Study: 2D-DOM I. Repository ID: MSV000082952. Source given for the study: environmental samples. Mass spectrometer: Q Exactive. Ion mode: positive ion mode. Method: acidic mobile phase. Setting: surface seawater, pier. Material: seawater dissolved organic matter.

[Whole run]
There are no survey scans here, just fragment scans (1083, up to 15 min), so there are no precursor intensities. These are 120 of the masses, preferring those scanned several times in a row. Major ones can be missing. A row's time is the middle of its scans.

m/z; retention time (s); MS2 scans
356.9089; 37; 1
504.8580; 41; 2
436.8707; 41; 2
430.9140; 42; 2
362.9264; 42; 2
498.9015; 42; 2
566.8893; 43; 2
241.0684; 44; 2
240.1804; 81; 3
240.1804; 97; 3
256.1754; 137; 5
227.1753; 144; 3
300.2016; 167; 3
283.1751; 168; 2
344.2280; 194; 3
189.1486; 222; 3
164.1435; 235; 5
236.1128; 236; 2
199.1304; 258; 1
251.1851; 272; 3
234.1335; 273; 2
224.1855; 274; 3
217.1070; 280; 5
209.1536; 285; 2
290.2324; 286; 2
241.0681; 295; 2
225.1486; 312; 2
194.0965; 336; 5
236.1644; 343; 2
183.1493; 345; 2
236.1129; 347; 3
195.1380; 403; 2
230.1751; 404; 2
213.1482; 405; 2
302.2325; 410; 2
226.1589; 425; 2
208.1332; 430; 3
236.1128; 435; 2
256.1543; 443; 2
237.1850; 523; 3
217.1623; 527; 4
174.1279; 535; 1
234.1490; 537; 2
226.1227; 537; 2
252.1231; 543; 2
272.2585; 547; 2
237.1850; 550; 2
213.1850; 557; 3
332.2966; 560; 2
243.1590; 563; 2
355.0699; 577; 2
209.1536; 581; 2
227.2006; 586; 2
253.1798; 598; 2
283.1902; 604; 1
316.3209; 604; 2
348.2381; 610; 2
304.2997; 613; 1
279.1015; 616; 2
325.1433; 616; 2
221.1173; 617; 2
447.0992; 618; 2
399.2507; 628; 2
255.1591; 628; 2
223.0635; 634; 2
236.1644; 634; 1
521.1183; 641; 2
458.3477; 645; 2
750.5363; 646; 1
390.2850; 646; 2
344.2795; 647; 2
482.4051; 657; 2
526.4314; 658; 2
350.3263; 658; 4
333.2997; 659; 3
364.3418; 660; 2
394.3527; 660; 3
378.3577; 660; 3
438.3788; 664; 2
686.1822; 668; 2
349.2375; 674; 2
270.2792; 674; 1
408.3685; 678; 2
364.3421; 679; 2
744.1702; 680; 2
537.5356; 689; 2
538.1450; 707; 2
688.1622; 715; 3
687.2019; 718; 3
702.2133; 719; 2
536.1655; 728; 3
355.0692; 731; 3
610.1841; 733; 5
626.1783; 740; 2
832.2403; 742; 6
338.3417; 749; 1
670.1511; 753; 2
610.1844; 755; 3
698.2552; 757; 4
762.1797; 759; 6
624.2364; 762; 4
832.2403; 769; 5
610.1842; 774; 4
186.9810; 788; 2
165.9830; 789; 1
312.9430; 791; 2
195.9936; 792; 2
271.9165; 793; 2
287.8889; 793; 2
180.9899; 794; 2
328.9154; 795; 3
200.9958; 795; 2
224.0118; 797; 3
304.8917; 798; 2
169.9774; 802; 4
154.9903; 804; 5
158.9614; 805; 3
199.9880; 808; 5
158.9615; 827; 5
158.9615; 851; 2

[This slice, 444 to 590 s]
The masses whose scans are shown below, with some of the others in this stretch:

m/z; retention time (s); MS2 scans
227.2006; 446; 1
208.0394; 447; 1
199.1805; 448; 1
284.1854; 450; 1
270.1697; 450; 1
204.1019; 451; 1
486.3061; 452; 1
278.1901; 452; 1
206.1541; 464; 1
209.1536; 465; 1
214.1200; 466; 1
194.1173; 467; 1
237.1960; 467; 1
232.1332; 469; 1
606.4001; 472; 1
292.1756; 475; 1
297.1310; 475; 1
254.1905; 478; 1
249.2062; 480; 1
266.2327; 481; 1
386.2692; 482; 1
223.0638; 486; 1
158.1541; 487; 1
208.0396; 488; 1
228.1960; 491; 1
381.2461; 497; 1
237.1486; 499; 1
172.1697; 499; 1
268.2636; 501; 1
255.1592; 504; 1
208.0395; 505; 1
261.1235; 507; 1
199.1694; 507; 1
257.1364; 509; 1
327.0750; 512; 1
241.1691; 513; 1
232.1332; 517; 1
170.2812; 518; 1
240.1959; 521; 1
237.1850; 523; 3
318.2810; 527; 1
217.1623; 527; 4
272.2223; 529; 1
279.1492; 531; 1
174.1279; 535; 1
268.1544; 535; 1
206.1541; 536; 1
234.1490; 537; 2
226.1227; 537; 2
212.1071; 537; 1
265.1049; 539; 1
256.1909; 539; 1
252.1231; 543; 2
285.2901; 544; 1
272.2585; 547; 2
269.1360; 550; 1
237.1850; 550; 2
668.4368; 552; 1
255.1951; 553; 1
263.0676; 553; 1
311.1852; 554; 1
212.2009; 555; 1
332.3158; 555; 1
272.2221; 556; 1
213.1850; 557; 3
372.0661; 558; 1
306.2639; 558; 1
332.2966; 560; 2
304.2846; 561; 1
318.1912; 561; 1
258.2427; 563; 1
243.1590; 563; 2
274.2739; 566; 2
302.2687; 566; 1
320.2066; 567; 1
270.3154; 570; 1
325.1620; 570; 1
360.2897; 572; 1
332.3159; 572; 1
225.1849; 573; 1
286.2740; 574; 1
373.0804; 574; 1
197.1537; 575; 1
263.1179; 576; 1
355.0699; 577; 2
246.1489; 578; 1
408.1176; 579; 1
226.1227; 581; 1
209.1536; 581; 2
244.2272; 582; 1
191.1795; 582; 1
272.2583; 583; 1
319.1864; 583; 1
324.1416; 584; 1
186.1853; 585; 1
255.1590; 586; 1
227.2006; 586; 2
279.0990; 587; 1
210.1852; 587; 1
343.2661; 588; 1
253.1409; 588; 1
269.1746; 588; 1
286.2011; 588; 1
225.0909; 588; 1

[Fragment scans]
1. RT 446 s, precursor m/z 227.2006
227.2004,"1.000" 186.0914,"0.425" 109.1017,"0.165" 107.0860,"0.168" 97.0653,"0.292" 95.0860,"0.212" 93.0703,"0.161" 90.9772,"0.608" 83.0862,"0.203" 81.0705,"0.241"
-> C14H27O2+; most likely C14H26O2 as [M+H]+. No structure assigned. Estimated probability 0.83.
Fragment ions:
81.0705: C6H9+
83.0862: C6H11+
93.0703: C7H9+
95.0860: C7H11+
97.0653: C6H9O+
107.0860: C8H11+
109.1017: C8H13+
227.2004: precursor

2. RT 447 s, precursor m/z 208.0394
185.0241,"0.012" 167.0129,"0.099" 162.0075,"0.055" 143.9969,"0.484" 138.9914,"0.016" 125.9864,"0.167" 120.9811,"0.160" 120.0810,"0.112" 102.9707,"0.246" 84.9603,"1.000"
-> Reads as calcium adduct ion (CaC7H10N3O2+). Estimated probability 0.80.

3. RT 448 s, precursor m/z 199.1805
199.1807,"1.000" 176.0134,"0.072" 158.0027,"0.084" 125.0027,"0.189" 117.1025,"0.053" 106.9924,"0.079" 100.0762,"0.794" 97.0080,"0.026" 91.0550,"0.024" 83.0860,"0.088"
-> C11H23N2O+; most likely C11H22N2O as [M+H]+. No structure assigned. Estimated probability 0.77.
Fragment ions:
83.0860: C6H11+
100.0762: C5H10NO+ loss of C6H13N
117.1025: C5H13N2O+ loss of C6H10
199.1807: precursor

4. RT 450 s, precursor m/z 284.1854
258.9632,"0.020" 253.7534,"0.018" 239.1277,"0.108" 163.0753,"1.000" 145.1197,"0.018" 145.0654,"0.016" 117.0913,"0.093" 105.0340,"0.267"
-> Tentative composition C15H26NO4+. Much of the strong signal is not assigned to this ion.

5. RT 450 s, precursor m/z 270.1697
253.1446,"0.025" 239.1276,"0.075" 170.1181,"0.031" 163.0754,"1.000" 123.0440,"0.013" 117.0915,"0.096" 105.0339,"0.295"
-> C14H24NO4+; most likely C14H20O4 as [M+NH4]+. No structure assigned. Much of the strong signal is not assigned to this ion.

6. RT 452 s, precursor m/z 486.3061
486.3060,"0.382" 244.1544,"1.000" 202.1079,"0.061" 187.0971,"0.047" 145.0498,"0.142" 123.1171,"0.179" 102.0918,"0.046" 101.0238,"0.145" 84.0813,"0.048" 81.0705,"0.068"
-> Tentative composition C25H44NO8+. Estimated probability 0.73.
Fragment ions:
81.0705: C6H9+
84.0813: C5H10N+
101.0238: C4H5O3+
102.0918: C5H12NO+
123.1171: C9H15+
145.0498: C6H9O4+
187.0971: C9H15O4+
202.1079: C9H16NO4+
244.1544: C12H22NO4+
486.3060: precursor
Candidates for C25H43NO8 [M+H]+, with the chance of each:
CC(C)OC(=O)CCC(=O)OCCN1C(C)(C)CC(OC(=O)CCC(=O)OC(C)C)CC1(C)C (in silico): 0.11
other: 0.89

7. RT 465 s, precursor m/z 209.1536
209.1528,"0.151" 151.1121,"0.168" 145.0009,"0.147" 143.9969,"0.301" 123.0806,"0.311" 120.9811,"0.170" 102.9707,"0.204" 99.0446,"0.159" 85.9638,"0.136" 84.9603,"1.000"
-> The ion is C13H21O2+. A better scan would help confirm this. Much of the strong signal is not assigned to this ion.

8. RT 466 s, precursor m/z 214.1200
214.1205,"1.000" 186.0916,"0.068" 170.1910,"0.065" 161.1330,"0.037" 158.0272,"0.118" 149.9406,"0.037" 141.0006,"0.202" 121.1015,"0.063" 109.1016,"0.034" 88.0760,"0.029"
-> The ion is C12H17NNaO+. This ion alone may not settle the call.

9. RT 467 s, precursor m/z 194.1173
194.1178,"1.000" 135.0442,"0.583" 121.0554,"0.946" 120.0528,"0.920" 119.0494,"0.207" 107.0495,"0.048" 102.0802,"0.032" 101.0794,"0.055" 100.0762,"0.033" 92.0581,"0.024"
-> Tentative composition C11H16NO2+.

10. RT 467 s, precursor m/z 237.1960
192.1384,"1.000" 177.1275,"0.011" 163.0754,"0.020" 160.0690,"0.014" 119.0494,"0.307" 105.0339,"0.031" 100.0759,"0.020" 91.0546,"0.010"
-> Tentative composition C14H25N2O+. This ion alone may not settle the call. Estimated probability 0.81.
Fragment ions:
119.0494: C8H7O+
192.1384: C12H18NO+ loss of C2H7N

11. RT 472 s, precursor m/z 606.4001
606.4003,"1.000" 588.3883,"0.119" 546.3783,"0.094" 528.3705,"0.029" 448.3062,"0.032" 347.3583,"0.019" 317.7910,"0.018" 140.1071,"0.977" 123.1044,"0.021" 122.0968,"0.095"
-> Tentative composition C34H56NO8+. Estimated probability 0.82.
Fragment ions:
122.0968: C8H12N+
140.1071: C8H14NO+
546.3783: C32H52NO6+ loss of C2H4O2
606.4003: precursor

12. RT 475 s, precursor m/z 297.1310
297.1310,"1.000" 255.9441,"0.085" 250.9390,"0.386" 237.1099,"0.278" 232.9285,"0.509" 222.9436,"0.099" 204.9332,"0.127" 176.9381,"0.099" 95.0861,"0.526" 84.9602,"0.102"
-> C13H22NaO6+; most likely C13H22O6 as [M+Na]+. No structure assigned.

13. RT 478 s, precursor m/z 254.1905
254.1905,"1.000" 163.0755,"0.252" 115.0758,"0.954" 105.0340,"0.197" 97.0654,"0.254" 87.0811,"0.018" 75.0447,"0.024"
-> Formula: undetermined. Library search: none.

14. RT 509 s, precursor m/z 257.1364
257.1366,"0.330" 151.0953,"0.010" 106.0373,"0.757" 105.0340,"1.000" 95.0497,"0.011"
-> Tentative composition C16H18NO2+. The selected precursor is its M+1 isotope peak. Estimated probability 0.76.

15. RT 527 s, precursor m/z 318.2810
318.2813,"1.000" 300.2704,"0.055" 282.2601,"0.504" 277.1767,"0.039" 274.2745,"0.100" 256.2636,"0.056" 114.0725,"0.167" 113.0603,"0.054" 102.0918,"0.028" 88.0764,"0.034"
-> Mass differences fit H2O to 300.2704, 2 H2O to 282.2601. Fragments with one fitting formula: 113.0603 C6H9O2+, 102.0918 C5H12NO+, 88.0764 C4H10NO+. Formula: undetermined. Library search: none.

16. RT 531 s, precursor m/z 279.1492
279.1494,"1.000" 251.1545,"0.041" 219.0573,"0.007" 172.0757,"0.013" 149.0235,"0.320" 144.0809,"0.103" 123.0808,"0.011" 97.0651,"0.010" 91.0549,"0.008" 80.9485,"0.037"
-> Mass differences fit CO to 251.1545. Fragments with one fitting formula: 144.0809 C10H10N+. Formula: undetermined. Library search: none.

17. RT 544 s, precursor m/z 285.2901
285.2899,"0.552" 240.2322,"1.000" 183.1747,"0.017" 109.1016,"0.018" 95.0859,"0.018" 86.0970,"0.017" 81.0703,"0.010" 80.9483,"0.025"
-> Likely N-[3-(Dimethylamino)propyl]dodecanamide, CCCCCCCCCCCC(=O)NCCCN(C)C or a close isomer (C17H36N2O, [M+H]+). Estimated probability 0.89. Likely class: Fatty Acyls.
Fragment ions:
240.2322: C15H30NO+ loss of C2H7N
285.2899: precursor

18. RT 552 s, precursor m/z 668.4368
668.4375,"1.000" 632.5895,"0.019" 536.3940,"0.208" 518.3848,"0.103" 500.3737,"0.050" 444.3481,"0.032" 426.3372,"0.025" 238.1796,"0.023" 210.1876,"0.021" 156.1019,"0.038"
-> Tentative composition C36H62NO10+. This spectrum alone may not be enough to confirm it. Estimated probability 0.58.
Fragment ions:
156.1019: C8H14NO2+
426.3372: C28H44NO2+
444.3481: C28H46NO3+
500.3737: C31H50NO4+
518.3848: C31H52NO5+
536.3940: C31H54NO6+
668.4375: precursor

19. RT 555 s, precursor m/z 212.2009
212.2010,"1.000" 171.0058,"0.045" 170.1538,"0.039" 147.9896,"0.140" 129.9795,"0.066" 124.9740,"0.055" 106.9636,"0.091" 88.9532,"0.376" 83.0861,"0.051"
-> Tentative composition C13H26NO+. A better scan would help confirm this.

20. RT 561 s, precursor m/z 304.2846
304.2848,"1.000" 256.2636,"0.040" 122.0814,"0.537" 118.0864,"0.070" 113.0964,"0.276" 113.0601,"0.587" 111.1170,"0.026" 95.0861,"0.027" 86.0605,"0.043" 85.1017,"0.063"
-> Tentative composition C17H38NO3+. Estimated probability 0.55.
Fragment ions:
85.1017: C6H13+
86.0605: C4H8NO+
95.0861: C7H11+
111.1170: C8H15+
113.0601: C6H9O2+
113.0964: C7H13O+
118.0864: C5H12NO2+
122.0814: C4H12NO3+
256.2636: C16H34NO+ loss of CH4O2
304.2848: precursor

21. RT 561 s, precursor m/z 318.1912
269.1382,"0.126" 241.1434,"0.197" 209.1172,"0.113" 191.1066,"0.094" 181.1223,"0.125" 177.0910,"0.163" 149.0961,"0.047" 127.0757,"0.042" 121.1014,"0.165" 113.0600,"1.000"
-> C15H28NO6+; most likely C15H24O6 as [M+NH4]+. No structure assigned. Estimated probability 0.92.
Fragment ions:
113.0600: C6H9O2+
121.1014: C9H13+
127.0757: C7H11O2+
149.0961: C10H13O+
181.1223: C11H17O2+
191.1066: C12H15O2+
209.1172: C12H17O3+
241.1434: C13H21O4+ loss of C2H7NO2
269.1382: C14H21O5+
Candidates for C15H24O6 [M+NH4]+, with the chance of each:
2-[2-(2-prop-2-enoyloxypropoxy)propoxy]propyl prop-2-enoate, C=CC(=O)OCC(C)OCC(C)OCC(C)OC(=O)C=C: 0.07
C=C(C)C(=O)OCCOCCCOCCOC(=O)C(=C)C: 0.04
other: 0.89

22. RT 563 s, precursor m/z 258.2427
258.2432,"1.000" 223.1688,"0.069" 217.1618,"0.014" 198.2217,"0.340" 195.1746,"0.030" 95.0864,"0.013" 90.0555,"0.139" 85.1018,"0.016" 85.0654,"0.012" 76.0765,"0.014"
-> C15H32NO2+; most likely C15H31NO2 as [M+H]+. No structure assigned. Estimated probability 0.96. Likely class: Carboxylic acids and derivatives.
Fragment ions:
76.0765: C3H10NO+
85.1018: C6H13+
90.0555: C3H8NO2+
195.1746: C13H23O+
198.2217: C13H28N+ loss of C2H4O2
258.2432: precursor
Candidates for C15H31NO2 [M+H]+, with the chance of each:
3-(dodecylamino)propanoic acid, CCCCCCCCCCCCNCCC(=O)O: 0.23
other: 0.77

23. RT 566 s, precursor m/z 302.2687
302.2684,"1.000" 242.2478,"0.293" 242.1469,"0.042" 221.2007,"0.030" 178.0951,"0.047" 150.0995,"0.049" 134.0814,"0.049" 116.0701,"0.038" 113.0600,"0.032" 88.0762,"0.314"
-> The ion is C17H36NO3+. Estimated probability 1.00. Likely class: Carboxylic acids and derivatives.
Fragment ions:
88.0762: C4H10NO+
113.0600: C6H9O2+
116.0701: C5H10NO2+
134.0814: C5H12NO3+
242.2478: C15H32NO+ loss of C2H4O2
302.2684: precursor

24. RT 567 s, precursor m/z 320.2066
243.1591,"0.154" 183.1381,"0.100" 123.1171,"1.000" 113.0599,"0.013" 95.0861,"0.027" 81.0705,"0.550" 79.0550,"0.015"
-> The ion is C15H30NO6+. Estimated probability 1.00.
Fragment ions:
81.0705: C6H9+
123.1171: C9H15+
183.1381: C11H19O2+
243.1591: C13H23O4+ loss of C2H7NO2

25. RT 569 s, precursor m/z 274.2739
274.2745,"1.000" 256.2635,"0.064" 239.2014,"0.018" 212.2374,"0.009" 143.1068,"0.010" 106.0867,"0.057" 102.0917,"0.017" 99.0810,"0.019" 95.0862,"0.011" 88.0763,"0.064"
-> The ion is C16H36NO2+. Estimated probability 1.00. Likely class: Fatty Acyls.
Fragment ions:
95.0862: C7H11+
99.0810: C6H11O+
143.1068: C8H15O2+
212.2374: C14H30N+ loss of C2H6O2
256.2635: C16H34NO+ loss of H2O
274.2745: precursor

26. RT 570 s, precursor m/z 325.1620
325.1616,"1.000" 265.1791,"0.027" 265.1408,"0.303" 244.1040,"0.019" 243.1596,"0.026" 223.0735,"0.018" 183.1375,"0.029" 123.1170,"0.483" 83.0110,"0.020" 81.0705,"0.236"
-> C15H26NaO6+; most likely C15H26O6 as [M+Na]+. No structure assigned. Estimated probability 0.96. Likely class: Carboxylic acids and derivatives.
Fragment ions:
81.0705: C6H9+
83.0110: C2H4NaO2+
123.1170: C9H15+
183.1375: C11H19O2+
243.1596: C13H23O4+ loss of C2H3NaO2
265.1408: C13H22NaO4+ loss of C2H4O2
325.1616: precursor
Candidates for C15H26O6 [M+Na]+, with the chance of each:
(3,6-diacetyloxy-2,4-dimethylheptyl) acetate, CC(=O)OCC(C)C(OC(C)=O)C(C)CC(C)OC(C)=O: 0.05
[(3R,4S,6R)-4,6-diacetyloxy-7-methyloctan-3-yl] acetate, CCC(OC(C)=O)C(CC(OC(C)=O)C(C)C)OC(C)=O: 0.04
CCCCCC(OC(C)=O)C(CCOC(C)=O)OC(C)=O (in silico): 0.03
other: 0.88

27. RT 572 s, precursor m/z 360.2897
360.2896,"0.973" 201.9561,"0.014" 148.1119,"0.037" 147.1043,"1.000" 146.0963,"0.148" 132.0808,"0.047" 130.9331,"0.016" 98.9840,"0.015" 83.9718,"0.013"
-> The ion is C23H38NO2+. Estimated probability 0.96.
Fragment ions:
132.0808: C9H10N+
146.0963: C10H12N+
147.1043: C10H13N+•
360.2896: precursor
Candidates for C23H37NO2 [M+H]+, with the chance of each:
ethyl 11-(3,3-dimethyl-2H-indol-1-yl)undecanoate, CCOC(=O)CCCCCCCCCCN1CC(C)(C)c2ccccc21: 0.16
other: 0.84

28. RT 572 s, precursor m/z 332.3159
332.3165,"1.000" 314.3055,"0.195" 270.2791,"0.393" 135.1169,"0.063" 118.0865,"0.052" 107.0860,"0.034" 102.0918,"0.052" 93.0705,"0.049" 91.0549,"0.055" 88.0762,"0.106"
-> The ion is C19H42NO3+. Estimated probability 0.98.
Fragment ions:
88.0762: C4H10NO+
91.0549: C7H7+
93.0705: C7H9+
102.0918: C5H12NO+
107.0860: C8H11+
118.0865: C5H12NO2+
135.1169: C10H15+
270.2791: C17H36NO+ loss of C2H6O2
314.3055: C19H40NO2+ loss of H2O
332.3165: precursor

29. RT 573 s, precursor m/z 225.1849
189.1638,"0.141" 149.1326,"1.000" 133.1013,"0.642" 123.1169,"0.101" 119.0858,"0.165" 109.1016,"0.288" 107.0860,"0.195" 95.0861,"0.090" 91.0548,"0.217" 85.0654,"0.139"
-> C14H25O2+; most likely C14H24O2 as [M+H]+. No structure assigned. Estimated probability 0.73.
Fragment ions:
85.0654: C5H9O+
91.0548: C7H7+
95.0861: C7H11+
107.0860: C8H11+
109.1016: C8H13+
119.0858: C9H11+
123.1169: C9H15+
149.1326: C11H17+ loss of C3H8O2
189.1638: C14H21+ loss of 2 H2O

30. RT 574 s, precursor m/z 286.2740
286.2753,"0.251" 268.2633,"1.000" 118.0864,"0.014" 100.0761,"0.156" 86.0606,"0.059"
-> C17H36NO2+; most likely C17H35NO2 as [M+H]+. No structure assigned. Estimated probability 0.89.
Fragment ions:
86.0606: C4H8NO+
100.0761: C5H10NO+
268.2633: C17H34NO+ loss of H2O
286.2753: precursor

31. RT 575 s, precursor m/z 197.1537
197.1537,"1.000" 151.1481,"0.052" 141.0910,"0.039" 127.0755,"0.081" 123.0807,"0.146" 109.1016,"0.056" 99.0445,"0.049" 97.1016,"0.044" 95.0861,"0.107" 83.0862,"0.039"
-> C12H21O2+; most likely C12H20O2 as [M+H]+. No structure assigned. Estimated probability 0.99.
Fragment ions:
83.0862: C6H11+
95.0861: C7H11+
97.1016: C7H13+
99.0445: C5H7O2+ loss of C7H14
109.1016: C8H13+ loss of C4H8O2
123.0807: C8H11O+ loss of C4H10O
127.0755: C7H11O2+ loss of C5H10
141.0910: C8H13O2+ loss of C4H8
151.1481: C11H19+ loss of CH2O2
197.1537: precursor
Candidates for C12H20O2 [M+H]+, with the chance of each:
3,4,5-Trimethyl-5-pentyl-5H-furan-2-one, CCCCCC1(C)OC(=O)C(C)=C1C: 0.09
2-hexyl-2,5-dimethylfuran-3-one, CCCCCCC1(C)OC(C)=CC1=O: 0.04
4-hexyl-5,5-dimethylfuran-2-one, CCCCCCC1=CC(=O)OC1(C)C: 0.03
other: 0.84

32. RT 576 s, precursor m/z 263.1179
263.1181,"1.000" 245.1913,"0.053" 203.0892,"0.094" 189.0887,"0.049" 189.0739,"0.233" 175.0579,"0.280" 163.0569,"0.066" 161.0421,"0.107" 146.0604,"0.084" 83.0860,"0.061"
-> Fragments with one fitting formula: 83.0860 C6H11+. Formula: undetermined. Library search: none.

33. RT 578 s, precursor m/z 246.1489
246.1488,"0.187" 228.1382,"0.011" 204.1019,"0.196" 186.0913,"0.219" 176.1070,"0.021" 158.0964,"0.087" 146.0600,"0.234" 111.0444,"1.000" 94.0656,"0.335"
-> The ion is C15H20NO2+. Estimated probability 1.00.
Fragment ions:
94.0656: C6H8N+
111.0444: C6H7O2+
146.0600: C9H8NO+
158.0964: C11H12N+ loss of C4H8O2
186.0913: C12H12NO+ loss of C3H8O
204.1019: C12H14NO2+ loss of C3H6
246.1488: precursor

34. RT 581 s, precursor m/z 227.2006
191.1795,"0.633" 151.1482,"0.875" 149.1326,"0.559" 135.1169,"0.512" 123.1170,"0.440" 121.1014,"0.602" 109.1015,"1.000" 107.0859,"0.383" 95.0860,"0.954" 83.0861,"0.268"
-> The ion is C14H27O2+. Estimated probability 1.00.
Fragment ions:
83.0861: C6H11+
95.0860: C7H11+
107.0859: C8H11+
109.1015: C8H13+
121.1014: C9H13+
123.1170: C9H15+
149.1326: C11H17+
151.1482: C11H19+ loss of C3H8O2
191.1795: C14H23+ loss of 2 H2O

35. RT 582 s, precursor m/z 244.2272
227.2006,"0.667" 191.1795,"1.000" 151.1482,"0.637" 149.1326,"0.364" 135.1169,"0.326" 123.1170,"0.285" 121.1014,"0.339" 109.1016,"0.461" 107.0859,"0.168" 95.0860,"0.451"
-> The ion is C14H30NO2+. Estimated probability 1.00.
Fragment ions:
95.0860: C7H11+
107.0859: C8H11+
109.1016: C8H13+
121.1014: C9H13+
123.1170: C9H15+
149.1326: C11H17+
151.1482: C11H19+
191.1795: C14H23+ loss of 2 H2O + NH3
227.2006: C14H27O2+ loss of NH3

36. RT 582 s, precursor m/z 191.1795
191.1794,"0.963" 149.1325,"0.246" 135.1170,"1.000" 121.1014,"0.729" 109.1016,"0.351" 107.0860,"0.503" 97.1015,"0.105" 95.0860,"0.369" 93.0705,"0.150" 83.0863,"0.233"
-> The ion is C14H23+. Estimated probability 1.00.
Fragment ions:
83.0863: C6H11+
93.0705: C7H9+ loss of C7H14
95.0860: C7H11+ loss of C7H12
97.1015: C7H13+ loss of C7H10
107.0860: C8H11+ loss of C6H12
109.1016: C8H13+ loss of C6H10
121.1014: C9H13+ loss of C5H10
135.1170: C10H15+ loss of C4H8
149.1325: C11H17+ loss of C3H6
191.1794: precursor

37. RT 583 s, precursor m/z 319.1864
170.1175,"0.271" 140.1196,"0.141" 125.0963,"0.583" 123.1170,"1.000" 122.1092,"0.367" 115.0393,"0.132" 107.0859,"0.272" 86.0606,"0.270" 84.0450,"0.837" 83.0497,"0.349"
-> Tentative composition C14H27N2O6+. This ion alone may not settle the call. Estimated probability 0.64.
Fragment ions:
83.0497: C5H7O+
84.0450: C4H6NO+
86.0606: C4H8NO+
107.0859: C8H11+
115.0393: C5H7O3+
123.1170: C9H15+
125.0963: C8H13O+
170.1175: C9H16NO2+

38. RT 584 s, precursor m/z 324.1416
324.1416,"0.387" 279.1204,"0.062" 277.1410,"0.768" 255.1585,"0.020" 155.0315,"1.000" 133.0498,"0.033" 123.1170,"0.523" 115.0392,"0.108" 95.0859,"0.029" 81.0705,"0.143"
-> C14H23NNaO6+; most likely C14H23NO6 as [M+Na]+. No structure assigned. Estimated probability 0.97.
Fragment ions:
81.0705: C6H9+
115.0392: C5H7O3+
123.1170: C9H15+
155.0315: C5H8NaO4+
279.1204: C13H20NaO5+ loss of CH3NO
324.1416: precursor

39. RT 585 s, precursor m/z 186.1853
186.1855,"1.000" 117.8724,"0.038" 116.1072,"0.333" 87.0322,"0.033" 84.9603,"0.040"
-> C11H24NO+; most likely C11H23NO as [M+H]+. No structure assigned. Estimated probability 0.93.
Fragment ions:
116.1072: C6H14NO+ loss of C5H10
186.1855: precursor

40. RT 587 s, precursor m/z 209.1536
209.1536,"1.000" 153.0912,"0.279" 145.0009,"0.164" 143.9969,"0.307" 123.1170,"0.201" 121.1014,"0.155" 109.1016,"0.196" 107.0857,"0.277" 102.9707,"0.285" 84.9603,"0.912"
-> The ion is C13H21O2+. A better scan would help confirm this.

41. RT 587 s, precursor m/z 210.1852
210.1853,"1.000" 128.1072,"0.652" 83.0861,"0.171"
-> C13H24NO+; most likely C13H23NO as [M+H]+. No structure assigned. Estimated probability 0.97.
Fragment ions:
83.0861: C6H11+
128.1072: C7H14NO+ loss of C6H10
210.1853: precursor
Candidates for C13H23NO [M+H]+, with the chance of each:
N,N-dicyclohexylformamide, O=CN(C1CCCCC1)C1CCCCC1: 0.40
N-cyclohexylcyclohexanecarboxamide, O=C(NC1CCCCC1)C1CCCCC1: 0.07
other: 0.53

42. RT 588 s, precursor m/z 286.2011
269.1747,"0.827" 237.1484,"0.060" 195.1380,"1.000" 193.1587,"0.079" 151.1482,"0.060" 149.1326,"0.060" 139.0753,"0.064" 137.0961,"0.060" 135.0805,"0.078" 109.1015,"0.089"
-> The ion is C15H28NO4+. Estimated probability 1.00.
Fragment ions:
109.1015: C8H13+
135.0805: C9H11O+
137.0961: C9H13O+
139.0753: C8H11O2+
149.1326: C11H17+
151.1482: C11H19+
193.1587: C13H21O+ loss of C2H7NO3
195.1380: C12H19O2+ loss of C3H9NO2
237.1484: C14H21O3+
269.1747: C15H25O4+ loss of NH3

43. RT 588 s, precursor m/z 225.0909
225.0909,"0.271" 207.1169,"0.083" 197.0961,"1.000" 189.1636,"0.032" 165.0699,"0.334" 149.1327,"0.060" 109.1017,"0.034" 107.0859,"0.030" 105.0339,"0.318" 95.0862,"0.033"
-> The ion is C15H13O2+. Estimated probability 1.00.
Fragment ions:
105.0339: C7H5O+
165.0699: C13H9+ loss of C2H4O2
197.0961: C14H13O+ loss of CO
225.0909: precursor

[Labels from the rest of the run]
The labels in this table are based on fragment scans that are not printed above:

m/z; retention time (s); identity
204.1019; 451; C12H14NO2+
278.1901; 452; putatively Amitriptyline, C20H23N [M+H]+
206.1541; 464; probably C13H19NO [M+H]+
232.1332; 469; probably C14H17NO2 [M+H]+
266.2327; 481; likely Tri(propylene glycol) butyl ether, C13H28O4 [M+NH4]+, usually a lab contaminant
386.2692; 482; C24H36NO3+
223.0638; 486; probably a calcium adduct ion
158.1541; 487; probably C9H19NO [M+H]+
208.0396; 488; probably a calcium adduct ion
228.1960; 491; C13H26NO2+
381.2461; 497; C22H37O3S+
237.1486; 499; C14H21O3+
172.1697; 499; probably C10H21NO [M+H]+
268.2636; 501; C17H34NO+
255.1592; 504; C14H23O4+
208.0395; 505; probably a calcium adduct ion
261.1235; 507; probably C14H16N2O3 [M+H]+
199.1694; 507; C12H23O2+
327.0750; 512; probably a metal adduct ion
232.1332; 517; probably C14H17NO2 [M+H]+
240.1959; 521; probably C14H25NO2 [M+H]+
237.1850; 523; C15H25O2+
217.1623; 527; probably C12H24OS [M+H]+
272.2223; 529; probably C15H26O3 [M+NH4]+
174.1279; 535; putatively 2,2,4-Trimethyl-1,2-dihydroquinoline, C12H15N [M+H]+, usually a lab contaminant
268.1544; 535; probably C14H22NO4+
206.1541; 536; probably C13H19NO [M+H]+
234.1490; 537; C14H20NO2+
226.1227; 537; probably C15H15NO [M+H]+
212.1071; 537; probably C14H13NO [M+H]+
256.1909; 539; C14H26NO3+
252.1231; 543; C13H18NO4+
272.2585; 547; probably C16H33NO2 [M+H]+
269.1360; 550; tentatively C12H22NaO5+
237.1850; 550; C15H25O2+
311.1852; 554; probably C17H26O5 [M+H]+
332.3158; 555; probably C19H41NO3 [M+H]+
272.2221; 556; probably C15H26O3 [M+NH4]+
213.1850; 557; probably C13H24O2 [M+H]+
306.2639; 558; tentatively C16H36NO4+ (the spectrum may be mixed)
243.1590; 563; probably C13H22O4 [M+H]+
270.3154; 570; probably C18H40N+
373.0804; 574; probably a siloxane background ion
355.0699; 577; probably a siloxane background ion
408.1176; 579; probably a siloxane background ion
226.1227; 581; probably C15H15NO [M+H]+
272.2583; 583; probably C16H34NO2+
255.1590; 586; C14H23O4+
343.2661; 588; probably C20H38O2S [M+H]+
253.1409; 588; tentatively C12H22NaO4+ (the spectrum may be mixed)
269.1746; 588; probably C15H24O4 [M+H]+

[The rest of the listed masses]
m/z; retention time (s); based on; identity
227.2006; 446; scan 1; probably C14H26O2 [M+H]+
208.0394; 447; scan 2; probably a calcium adduct ion
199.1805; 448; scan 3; probably C11H22N2O [M+H]+
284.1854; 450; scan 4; tentatively C15H26NO4+ (the spectrum may be mixed)
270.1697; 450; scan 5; probably C14H20O4 [M+NH4]+ (the spectrum may be mixed)
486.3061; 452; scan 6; tentatively C25H44NO8+
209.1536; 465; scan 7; probably C13H21O2+ (the spectrum may be mixed)
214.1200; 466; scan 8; probably C12H17NNaO+
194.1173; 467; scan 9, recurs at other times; tentatively C11H16NO2+ (perhaps background, or a peak's tail)
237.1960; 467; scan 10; tentatively C14H25N2O+
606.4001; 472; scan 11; tentatively C34H56NO8+
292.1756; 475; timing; probably [M+NH4]+ of the molecule that gives 297.1310 (C13H22O6)
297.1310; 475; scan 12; probably C13H22O6 [M+Na]+
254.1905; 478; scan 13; unlabelled
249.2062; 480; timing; probably [M+H]+ of the molecule that gives 266.2327 (likely Tri(propylene glycol) butyl ether), usually a lab contaminant
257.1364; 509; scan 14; perhaps an isotope peak of C16H18NO2+
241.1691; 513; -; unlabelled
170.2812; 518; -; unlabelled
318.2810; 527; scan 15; unlabelled
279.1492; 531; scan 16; unlabelled
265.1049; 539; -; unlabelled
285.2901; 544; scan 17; likely N-[3-(Dimethylamino)propyl]dodecanamide or an isomer, C17H36N2O [M+H]+, usually a lab contaminant
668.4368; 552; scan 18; tentatively C36H62NO10+
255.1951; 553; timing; probably [M+H]+ of the molecule that gives 272.2221 (C15H26O3)
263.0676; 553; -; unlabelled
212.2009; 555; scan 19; tentatively C13H26NO+
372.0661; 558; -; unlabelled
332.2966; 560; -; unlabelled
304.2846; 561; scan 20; tentatively C17H38NO3+
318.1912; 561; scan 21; probably C15H24O6 [M+NH4]+
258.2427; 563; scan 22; probably C15H31NO2 [M+H]+
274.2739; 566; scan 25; C16H36NO2+
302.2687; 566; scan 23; C17H36NO3+
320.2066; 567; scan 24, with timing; probably [M+NH4]+ of the molecule that gives 325.1620 (C15H26O6)
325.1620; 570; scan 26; probably C15H26O6 [M+Na]+
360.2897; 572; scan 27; C23H38NO2+
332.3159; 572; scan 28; C19H42NO3+
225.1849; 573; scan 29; probably C14H24O2 [M+H]+
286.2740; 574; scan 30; probably C17H35NO2 [M+H]+
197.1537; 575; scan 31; probably C12H20O2 [M+H]+
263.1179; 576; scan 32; unlabelled
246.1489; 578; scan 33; C15H20NO2+
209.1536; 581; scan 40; probably C13H21O2+
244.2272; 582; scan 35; C14H30NO2+
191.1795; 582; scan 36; C14H23+
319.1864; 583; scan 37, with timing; probably [M+NH4]+ of the molecule that gives 324.1416 (C14H23NO6)
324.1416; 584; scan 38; probably C14H23NO6 [M+Na]+
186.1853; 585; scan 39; probably C11H23NO [M+H]+
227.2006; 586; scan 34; C14H27O2+
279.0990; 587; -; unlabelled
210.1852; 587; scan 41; probably C13H23NO [M+H]+
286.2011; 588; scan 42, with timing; probably [M+NH4]+ of the molecule that gives 269.1746 (C15H24O4)
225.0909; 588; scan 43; C15H13O2+

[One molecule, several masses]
- At 475 s, 2 masses probably come from one molecule, C13H22O6: 297.1310 [M+Na]+ and 292.1756 [M+NH4]+.
- At 481 s, 2 masses probably come from one molecule, likely Tri(propylene glycol) butyl ether (C13H28O4), usually a lab contaminant: 266.2327 [M+NH4]+ and 249.2062 [M+H]+.
- At 556 s, 2 masses probably come from one molecule, C15H26O3: 272.2221 [M+NH4]+ and 255.1951 [M+H]+.
- At 570 s, 2 masses probably come from one molecule, C15H26O6: 325.1620 [M+Na]+ and 320.2066 [M+NH4]+.
- At 584 s, 2 masses probably come from one molecule, C14H23NO6: 324.1416 [M+Na]+ and 319.1864 [M+NH4]+.
- At 588 s, 2 masses probably come from one molecule, C15H24O4: 269.1746 [M+H]+ and 286.2011 [M+NH4]+.